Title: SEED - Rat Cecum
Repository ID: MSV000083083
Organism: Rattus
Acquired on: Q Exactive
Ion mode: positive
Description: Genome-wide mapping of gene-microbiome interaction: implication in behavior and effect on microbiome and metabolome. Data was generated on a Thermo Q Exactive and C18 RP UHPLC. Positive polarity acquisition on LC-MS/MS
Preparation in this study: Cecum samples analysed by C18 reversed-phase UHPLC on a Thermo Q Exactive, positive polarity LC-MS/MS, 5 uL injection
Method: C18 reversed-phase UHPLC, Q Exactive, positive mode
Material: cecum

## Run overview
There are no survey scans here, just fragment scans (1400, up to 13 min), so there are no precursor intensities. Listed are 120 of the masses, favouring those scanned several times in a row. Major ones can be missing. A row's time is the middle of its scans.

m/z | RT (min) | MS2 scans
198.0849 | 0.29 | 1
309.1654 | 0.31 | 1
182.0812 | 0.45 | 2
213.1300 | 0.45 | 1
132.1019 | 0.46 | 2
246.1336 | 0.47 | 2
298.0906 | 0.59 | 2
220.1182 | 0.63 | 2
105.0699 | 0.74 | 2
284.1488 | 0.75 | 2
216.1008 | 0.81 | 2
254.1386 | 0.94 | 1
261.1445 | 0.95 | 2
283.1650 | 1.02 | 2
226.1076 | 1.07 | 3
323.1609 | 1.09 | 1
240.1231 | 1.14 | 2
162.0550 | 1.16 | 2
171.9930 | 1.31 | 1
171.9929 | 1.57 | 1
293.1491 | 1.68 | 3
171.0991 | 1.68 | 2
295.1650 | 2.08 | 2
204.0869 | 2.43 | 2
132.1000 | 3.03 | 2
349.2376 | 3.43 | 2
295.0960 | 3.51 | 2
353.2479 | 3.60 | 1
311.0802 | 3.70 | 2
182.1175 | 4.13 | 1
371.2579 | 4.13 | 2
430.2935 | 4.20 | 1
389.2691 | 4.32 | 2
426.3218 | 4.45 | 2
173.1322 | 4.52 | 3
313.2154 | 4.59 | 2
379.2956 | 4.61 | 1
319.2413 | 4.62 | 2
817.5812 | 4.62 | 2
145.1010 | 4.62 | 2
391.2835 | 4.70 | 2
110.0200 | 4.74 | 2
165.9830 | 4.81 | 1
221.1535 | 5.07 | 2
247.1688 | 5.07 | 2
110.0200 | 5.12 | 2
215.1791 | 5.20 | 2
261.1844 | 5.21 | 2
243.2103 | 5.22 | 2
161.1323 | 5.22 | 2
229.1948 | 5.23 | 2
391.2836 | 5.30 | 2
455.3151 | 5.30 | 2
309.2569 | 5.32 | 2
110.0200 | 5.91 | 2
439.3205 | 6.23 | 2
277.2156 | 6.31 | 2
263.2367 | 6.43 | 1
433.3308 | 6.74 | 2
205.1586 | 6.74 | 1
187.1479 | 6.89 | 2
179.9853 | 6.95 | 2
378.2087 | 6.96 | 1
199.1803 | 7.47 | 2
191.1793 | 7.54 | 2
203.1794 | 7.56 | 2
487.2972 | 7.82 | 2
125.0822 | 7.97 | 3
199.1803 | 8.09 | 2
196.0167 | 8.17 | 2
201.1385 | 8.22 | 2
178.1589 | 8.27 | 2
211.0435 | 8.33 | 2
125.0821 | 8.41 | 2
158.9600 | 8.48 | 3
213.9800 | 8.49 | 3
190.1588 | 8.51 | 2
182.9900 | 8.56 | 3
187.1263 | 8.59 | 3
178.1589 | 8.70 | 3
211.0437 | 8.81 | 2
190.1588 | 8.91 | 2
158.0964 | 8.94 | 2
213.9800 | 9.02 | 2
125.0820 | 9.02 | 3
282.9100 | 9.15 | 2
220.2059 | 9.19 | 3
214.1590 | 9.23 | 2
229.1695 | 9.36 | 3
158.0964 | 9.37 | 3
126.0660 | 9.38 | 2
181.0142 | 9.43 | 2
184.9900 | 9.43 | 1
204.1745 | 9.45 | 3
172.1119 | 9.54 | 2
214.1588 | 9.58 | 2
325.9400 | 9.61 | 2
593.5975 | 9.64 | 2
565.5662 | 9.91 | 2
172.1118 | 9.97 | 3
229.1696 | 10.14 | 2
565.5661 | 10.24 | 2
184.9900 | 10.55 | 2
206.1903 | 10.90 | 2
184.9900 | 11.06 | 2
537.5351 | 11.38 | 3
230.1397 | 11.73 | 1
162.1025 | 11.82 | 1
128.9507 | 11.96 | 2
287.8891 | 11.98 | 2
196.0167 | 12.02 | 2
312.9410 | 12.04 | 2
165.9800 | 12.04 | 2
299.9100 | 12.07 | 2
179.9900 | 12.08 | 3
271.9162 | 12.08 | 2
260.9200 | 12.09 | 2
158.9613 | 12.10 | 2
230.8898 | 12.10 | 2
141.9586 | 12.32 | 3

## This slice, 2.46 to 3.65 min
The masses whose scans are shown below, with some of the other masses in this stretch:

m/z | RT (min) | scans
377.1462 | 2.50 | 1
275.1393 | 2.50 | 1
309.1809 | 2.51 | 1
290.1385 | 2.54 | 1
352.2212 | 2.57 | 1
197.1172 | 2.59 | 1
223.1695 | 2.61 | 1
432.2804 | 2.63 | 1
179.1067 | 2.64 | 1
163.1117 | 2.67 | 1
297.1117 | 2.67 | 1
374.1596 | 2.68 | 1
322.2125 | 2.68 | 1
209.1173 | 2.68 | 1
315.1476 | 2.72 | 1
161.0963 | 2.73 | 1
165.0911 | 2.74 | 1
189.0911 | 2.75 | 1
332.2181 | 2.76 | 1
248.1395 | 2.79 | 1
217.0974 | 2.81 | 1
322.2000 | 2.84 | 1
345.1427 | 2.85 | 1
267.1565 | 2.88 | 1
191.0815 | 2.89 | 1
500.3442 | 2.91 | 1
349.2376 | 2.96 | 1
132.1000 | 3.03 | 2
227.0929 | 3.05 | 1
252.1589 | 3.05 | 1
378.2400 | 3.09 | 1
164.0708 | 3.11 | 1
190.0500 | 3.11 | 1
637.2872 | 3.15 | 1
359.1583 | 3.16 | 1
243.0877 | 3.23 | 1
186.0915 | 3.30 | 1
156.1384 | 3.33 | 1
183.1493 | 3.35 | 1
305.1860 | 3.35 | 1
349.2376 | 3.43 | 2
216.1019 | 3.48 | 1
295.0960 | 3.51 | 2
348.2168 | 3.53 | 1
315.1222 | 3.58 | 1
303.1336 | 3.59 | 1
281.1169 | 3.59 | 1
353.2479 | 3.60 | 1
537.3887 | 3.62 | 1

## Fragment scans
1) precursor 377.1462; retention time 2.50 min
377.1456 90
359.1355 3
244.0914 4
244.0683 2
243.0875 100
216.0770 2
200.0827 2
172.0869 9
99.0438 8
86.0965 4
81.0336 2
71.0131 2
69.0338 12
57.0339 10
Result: Neutral formula C17H20N4O6 ([M+H]+); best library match Riboflavin, SMILES Cc1cc2nc3c(=O)[nH]c(=O)nc-3n(CC(O)C(O)C(O)CO)c2cc1C. Belongs to Pteridines and derivatives.
Annotated peaks: 57.0339 C3H5O+; 69.0338 C4H5O+; 71.0131 C3H3O2+; 81.0336 C5H5O+; 99.0438 C5H7O2+; 172.0869 C10H10N3+; 200.0827 C11H10N3O+; 216.0770 C11H10N3O2+; 243.0875 C12H11N4O2+ from *n1c2nc(=O)[nH]c(=O)c-2nc2cc(C)c(C)cc21; 359.1355 C17H19N4O5+ (H2O lost); 377.1456 C17H21N4O6+ precursor

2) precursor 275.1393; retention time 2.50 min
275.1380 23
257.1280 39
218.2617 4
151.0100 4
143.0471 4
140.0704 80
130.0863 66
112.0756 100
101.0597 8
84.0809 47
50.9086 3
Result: C15H19N2O3+; most likely C15H18N2O3 as [M+H]+. No structure assigned. Confidence 0.96.
Possible structures for C15H18N2O3 [M+H]+ (probability): O=C(O)CCCCNCC(=O)c1c[nH]c2ccccc12 (in silico): 0.10; not listed: 0.90
Annotated peaks: 84.0809 C5H10N+; 101.0597 C5H9O2+; 112.0756 C6H10NO+; 130.0863 C6H12NO2+; 140.0704 C7H10NO2+; 257.1280 C15H17N2O2+ (H2O lost); 275.1380 C15H19N2O3+ precursor

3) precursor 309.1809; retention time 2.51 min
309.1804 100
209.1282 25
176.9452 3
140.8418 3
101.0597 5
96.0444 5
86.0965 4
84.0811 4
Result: Composition C16H25N2O4+; not identified further. Confidence 0.97.
Annotated peaks: 84.0811 C5H10N+; 86.0965 C5H12N+; 96.0444 C5H6NO+; 101.0597 C5H9O2+; 209.1282 C11H17N2O2+; 309.1804 C16H25N2O4+ precursor

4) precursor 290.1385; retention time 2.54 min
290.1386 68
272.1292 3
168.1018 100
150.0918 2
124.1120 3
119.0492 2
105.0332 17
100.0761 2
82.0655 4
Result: Level 2: Benzoylecgonine | C16H19NO4 | [M+H]+ | CN1C2CCC1C(C(=O)O)C(OC(=O)c1ccccc1)C2. (Benzene and substituted derivatives).
Annotated peaks: 82.0655 C5H8N+; 100.0761 C5H10NO+; 105.0332 C7H5O+ benzoyl; 119.0492 C8H7O+; 124.1120 C8H14N+; 150.0918 C9H12NO+; 168.1018 C9H14NO2+ from *C1CC2CCC(C1C(=O)O)N2C; 272.1292 C16H18NO3+ (H2O lost); 290.1386 C16H20NO4+ precursor

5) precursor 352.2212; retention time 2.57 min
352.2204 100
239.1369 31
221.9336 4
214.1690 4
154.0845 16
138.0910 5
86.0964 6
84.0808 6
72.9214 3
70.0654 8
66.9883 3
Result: Best ion formula, uncertain: C16H31N3NaO4+. Confidence 0.73.
Annotated peaks: 70.0654 C4H8N+; 84.0808 C5H10N+; 86.0964 C5H12N+; 138.0910 C8H12NO+; 154.0845 C6H13NNaO2+; 239.1369 C10H20N2NaO3+; 352.2204 C16H31N3NaO4+ precursor

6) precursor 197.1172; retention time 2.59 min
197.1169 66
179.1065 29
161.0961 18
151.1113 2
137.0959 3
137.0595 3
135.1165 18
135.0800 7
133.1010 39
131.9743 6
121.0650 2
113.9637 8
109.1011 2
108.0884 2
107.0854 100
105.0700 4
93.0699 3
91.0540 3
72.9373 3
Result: Formula C11H16O3, ion [M+H]+. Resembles Loliolide (CC1(C)CC(O)CC2(C)OC(=O)C=C12) but not peak for peak; possibly an isomer. (Organoheterocyclic compounds / Benzofurans).
Annotated peaks: 91.0540 C7H7+; 93.0699 C7H9+; 105.0700 C8H9+ (C3H8O3 lost); 107.0854 C8H11+ (C3H6O3 lost); 109.1011 C8H13+ (C3H4O3 lost); 121.0650 C8H9O+ (C3H8O2 lost); 133.1010 C10H13+ (CH2O2 + H2O lost); 135.0800 C9H11O+ (C2H6O2 lost); 135.1165 C10H15+ (CH2O3 lost); 137.0595 C8H9O2+ (C3H8O lost); 137.0959 C9H13O+ (C2H4O2 lost); 151.1113 C10H15O+ (CH2O2 lost); 161.0961 C11H13O+ (2 H2O lost); 179.1065 C11H15O2+ (H2O lost); 197.1169 C11H17O3+ precursor

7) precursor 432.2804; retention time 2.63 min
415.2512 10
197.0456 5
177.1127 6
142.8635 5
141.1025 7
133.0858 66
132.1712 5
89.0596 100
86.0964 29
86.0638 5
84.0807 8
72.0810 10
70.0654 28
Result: Composition C18H42NO10+; not identified further. Confidence 1.00. Class: Organooxygen compounds.
Annotated peaks: 89.0596 C4H9O2+; 133.0858 C6H13O3+; 177.1127 C8H17O4+

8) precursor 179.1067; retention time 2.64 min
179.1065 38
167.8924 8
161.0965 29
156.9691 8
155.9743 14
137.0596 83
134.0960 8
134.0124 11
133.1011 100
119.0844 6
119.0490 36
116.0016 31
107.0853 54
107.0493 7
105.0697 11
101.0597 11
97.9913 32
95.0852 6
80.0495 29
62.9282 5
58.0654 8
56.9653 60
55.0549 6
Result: Elutes with scan 6, and the two masses fit one molecule, C11H16O3, as [M+H]+ there and [M+H-H2O]+ here. So this ion is probably C11H15O2+.
Possible structures (probability): Loliolide, CC1(C)CC(O)CC2(C)OC(=O)C=C12 as [M+H-H2O]+: 0.21; 4a,7-dimethyl-6,8a-dihydro-5H-chromen-2-one, CC1=CC2OC(=O)C=CC2(C)CC1 as [M+H]+: 0.04; 9,9-dimethyl-5-oxatricyclo[6.1.1.02,6]dec-2-en-4-one, CC1(C)C2CC3OC(=O)C=C3C1C2 as [M+H]+: 0.03; not listed: 0.72
Annotated peaks: 55.0549 C4H7+; 95.0852 C7H11+ (C4H4O2 lost); 101.0597 C5H9O2+ (C6H6 lost); 105.0697 C8H9+ (C3H6O2 lost); 107.0493 C7H7O+ (C4H8O lost); 107.0853 C8H11+ (C3H4O2 lost); 119.0490 C8H7O+ (C3H8O lost); 133.1011 C10H13+ (CH2O2 lost); 137.0596 C8H9O2+ (C3H6 lost); 161.0965 C11H13O+ (H2O lost); 179.1065 C11H15O2+ precursor

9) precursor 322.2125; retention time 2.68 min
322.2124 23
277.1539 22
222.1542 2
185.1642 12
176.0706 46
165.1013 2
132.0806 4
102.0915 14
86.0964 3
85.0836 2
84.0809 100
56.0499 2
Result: Level 4: C17H27N3O3 | [M+H]+.
Annotated peaks: 84.0809 C5H10N+; 102.0915 C5H12NO+; 132.0806 C9H10N+; 176.0706 C10H10NO2+; 185.1642 C10H21N2O+; 277.1539 C15H21N2O3+ (C2H7N lost); 322.2124 C17H28N3O3+ precursor

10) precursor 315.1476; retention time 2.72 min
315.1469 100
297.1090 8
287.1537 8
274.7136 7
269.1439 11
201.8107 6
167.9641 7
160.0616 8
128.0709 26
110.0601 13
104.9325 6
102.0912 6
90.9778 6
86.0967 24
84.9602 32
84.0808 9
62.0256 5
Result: Losses from the precursor: CO to 287.1537. Low-mass fragments fit 128.0709 C6H10NO2+, 110.0601 C6H8NO+, 102.0912 C5H12NO+, 86.0967 C5H12N+, 84.0808 C5H10N+. No confident formula. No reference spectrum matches.

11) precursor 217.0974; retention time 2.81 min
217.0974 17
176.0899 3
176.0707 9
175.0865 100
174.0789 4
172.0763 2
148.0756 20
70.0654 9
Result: Best ion formula, uncertain: C12H13N2O2+. Another ion of the same compound would help confirm this. Confidence 0.51.
Annotated peaks: 70.0654 C4H8N+; 148.0756 C9H10NO+ (C3H3NO lost); 175.0865 C10H11N2O+ (C2H2O lost); 176.0707 C10H10NO2+ (C2H3N lost); 217.0974 C12H13N2O2+ precursor

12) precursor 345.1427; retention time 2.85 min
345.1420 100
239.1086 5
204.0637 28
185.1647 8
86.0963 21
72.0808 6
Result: Low-mass fragments fit 86.0963 C5H12N+, 72.0808 C4H10N+. No confident formula. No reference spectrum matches.

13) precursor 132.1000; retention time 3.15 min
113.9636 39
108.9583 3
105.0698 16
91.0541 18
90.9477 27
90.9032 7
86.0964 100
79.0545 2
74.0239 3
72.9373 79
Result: C6H14NO2+; most likely C6H13NO2 as [M+H]+. No structure assigned. Some main peaks are unassigned, so the spectrum may be mixed.

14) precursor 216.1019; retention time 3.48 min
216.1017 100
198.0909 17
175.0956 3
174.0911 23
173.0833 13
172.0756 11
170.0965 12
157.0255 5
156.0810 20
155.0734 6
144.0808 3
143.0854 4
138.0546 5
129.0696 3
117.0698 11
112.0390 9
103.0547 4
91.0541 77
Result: Composition C13H14NO2+; not identified further. Confidence 0.99.
Annotated peaks: 91.0541 C7H7+; 103.0547 C8H7+; 112.0390 C5H6NO2+; 117.0698 C9H9+ (C4H5NO2 lost); 129.0696 C10H9+ (C3H5NO2 lost); 138.0546 C7H8NO2+ (C6H6 lost); 143.0854 C11H11+ (C2H3NO2 lost); 144.0808 C10H10N+ (C3H4O2 lost); 156.0810 C11H10N+ (C2H4O2 lost); 170.0965 C12H12N+ (CH2O2 lost); 172.0756 C11H10NO+ (C2H4O lost); 173.0833 C11H11NO+•; 174.0911 C11H12NO+ (C2H2O lost); 198.0909 C13H12NO+ (H2O lost); 216.1017 C13H14NO2+ precursor

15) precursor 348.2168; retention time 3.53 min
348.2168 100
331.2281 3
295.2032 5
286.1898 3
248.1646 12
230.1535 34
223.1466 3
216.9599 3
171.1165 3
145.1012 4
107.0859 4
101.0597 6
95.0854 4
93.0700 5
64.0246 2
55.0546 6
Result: Composition C20H30NO4+; not identified further. Confidence 0.98.
Annotated peaks: 55.0546 C4H7+; 93.0700 C7H9+; 95.0854 C7H11+; 101.0597 C5H9O2+; 107.0859 C8H11+; 145.1012 C11H13+; 171.1165 C13H15+; 230.1535 C15H20NO+; 248.1646 C15H22NO2+; 348.2168 C20H30NO4+ precursor

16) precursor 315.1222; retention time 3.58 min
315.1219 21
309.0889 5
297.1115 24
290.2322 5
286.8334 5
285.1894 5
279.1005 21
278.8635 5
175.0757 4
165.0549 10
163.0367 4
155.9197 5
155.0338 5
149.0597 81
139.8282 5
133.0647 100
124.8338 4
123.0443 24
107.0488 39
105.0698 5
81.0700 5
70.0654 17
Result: Ion C18H19O5+; neutral C18H18O5, RDBE 10; structure open.
Annotated peaks: 81.0700 C6H9+; 105.0698 C8H9+; 107.0488 C7H7O+; 123.0443 C7H7O2+; 133.0647 C9H9O+; 149.0597 C9H9O2+; 155.0338 C7H7O4+; 165.0549 C9H9O3+; 175.0757 C11H11O2+; 279.1005 C18H15O3+ (2 H2O lost); 297.1115 C18H17O4+ (H2O lost); 315.1219 C18H19O5+ precursor

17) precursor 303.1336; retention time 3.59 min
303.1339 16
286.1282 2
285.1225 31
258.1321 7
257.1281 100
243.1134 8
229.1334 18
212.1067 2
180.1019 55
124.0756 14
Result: C16H19N2O4+; most likely C16H18N2O4 as [M+H]+. No structure assigned. Confidence 0.93.
Possible structures for C16H18N2O4 [M+H]+ (probability): C=CC1=C(C)C(=CC2=C(C)C(CCC(=O)O)C(=O)N2)NC1=O: 0.17; not listed: 0.83
Annotated peaks: 124.0756 C7H10NO+; 180.1019 C10H14NO2+; 229.1334 C14H17N2O+ (C2H2O3 lost); 243.1134 C14H15N2O2+ (C2H4O2 lost); 257.1281 C15H17N2O2+ (CH2O2 lost); 285.1225 C16H17N2O3+ (H2O lost); 303.1339 C16H19N2O4+ precursor

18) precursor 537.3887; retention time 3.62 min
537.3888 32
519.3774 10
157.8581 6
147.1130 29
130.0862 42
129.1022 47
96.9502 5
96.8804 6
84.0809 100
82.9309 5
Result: C30H53N2O6+; most likely C30H52N2O6 as [M+H]+. No structure assigned. Confidence 0.93. Class: Steroids and steroid derivatives.
Possible structures for C30H52N2O6 [M+H]+ (probability): Lys-bMCA, CC(CCC(=O)NC(CCCCN)C(=O)O)C1CCC2C3C(O)C(O)C4CC(O)CCC4(C)C3CCC12C (in silico): 0.07; Lys-CA, CC(CCC(=O)NC(CCCCN)C(=O)O)C1CCC2C3C(O)CC4CC(O)CCC4(C)C3CC(O)C12C: 0.05; not listed: 0.88
Annotated peaks: 84.0809 C5H10N+; 129.1022 C6H13N2O+; 130.0862 C6H12NO2+; 147.1130 C6H15N2O2+; 519.3774 C30H51N2O5+ (H2O lost); 537.3888 C30H53N2O6+ precursor

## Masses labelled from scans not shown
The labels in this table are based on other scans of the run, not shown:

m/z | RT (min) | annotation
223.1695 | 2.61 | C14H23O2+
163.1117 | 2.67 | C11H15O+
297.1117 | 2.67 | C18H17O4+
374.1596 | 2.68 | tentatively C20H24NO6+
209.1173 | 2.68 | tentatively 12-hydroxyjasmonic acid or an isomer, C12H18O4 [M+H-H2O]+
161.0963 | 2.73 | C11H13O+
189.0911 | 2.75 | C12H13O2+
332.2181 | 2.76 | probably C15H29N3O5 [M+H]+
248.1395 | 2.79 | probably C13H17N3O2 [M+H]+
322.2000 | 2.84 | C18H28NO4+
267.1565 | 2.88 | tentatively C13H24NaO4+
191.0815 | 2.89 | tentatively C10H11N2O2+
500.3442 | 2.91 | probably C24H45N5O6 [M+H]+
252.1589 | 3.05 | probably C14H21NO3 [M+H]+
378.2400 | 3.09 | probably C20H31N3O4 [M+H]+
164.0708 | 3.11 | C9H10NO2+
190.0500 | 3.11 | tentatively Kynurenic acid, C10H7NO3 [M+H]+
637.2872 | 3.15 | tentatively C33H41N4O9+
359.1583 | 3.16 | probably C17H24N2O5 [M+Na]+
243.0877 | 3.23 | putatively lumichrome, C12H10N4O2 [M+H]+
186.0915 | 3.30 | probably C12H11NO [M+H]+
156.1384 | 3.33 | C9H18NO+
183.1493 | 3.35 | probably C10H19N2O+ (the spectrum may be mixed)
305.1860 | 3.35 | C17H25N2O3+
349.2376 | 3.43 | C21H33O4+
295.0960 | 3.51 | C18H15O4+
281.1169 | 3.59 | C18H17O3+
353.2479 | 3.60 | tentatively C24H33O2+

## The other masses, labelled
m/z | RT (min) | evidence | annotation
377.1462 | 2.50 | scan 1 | putatively Riboflavin, C17H20N4O6 [M+H]+
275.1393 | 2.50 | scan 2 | probably C15H18N2O3 [M+H]+
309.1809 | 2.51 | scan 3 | C16H25N2O4+
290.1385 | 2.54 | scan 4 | putatively Benzoylecgonine, C16H19NO4 [M+H]+
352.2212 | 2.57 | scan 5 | tentatively C16H31N3NaO4+
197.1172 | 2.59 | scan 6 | tentatively Loliolide or an isomer, C11H16O3 [M+H]+
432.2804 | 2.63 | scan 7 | C18H42NO10+
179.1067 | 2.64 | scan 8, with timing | probably [M+H-H2O]+ of the molecule that gives 197.1172 (tentatively Loliolide or an isomer)
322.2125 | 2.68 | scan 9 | probably C17H27N3O3 [M+H]+
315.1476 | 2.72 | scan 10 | not assigned
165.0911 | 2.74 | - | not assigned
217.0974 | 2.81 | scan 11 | tentatively C12H13N2O2+
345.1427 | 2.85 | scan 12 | not assigned
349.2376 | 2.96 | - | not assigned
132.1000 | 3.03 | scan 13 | probably C6H13NO2 [M+H]+ (the spectrum may be mixed)
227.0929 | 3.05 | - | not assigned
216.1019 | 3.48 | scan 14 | C13H14NO2+
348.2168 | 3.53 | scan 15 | C20H30NO4+
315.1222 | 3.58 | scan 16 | C18H19O5+
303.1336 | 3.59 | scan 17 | probably C16H18N2O4 [M+H]+
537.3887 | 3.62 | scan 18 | probably C30H52N2O6 [M+H]+

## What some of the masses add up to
- At 2.59 min, 2 masses probably come from one molecule, tentatively Loliolide or an isomer (C11H16O3): 197.1172 [M+H]+ and 179.1067 [M+H-H2O]+.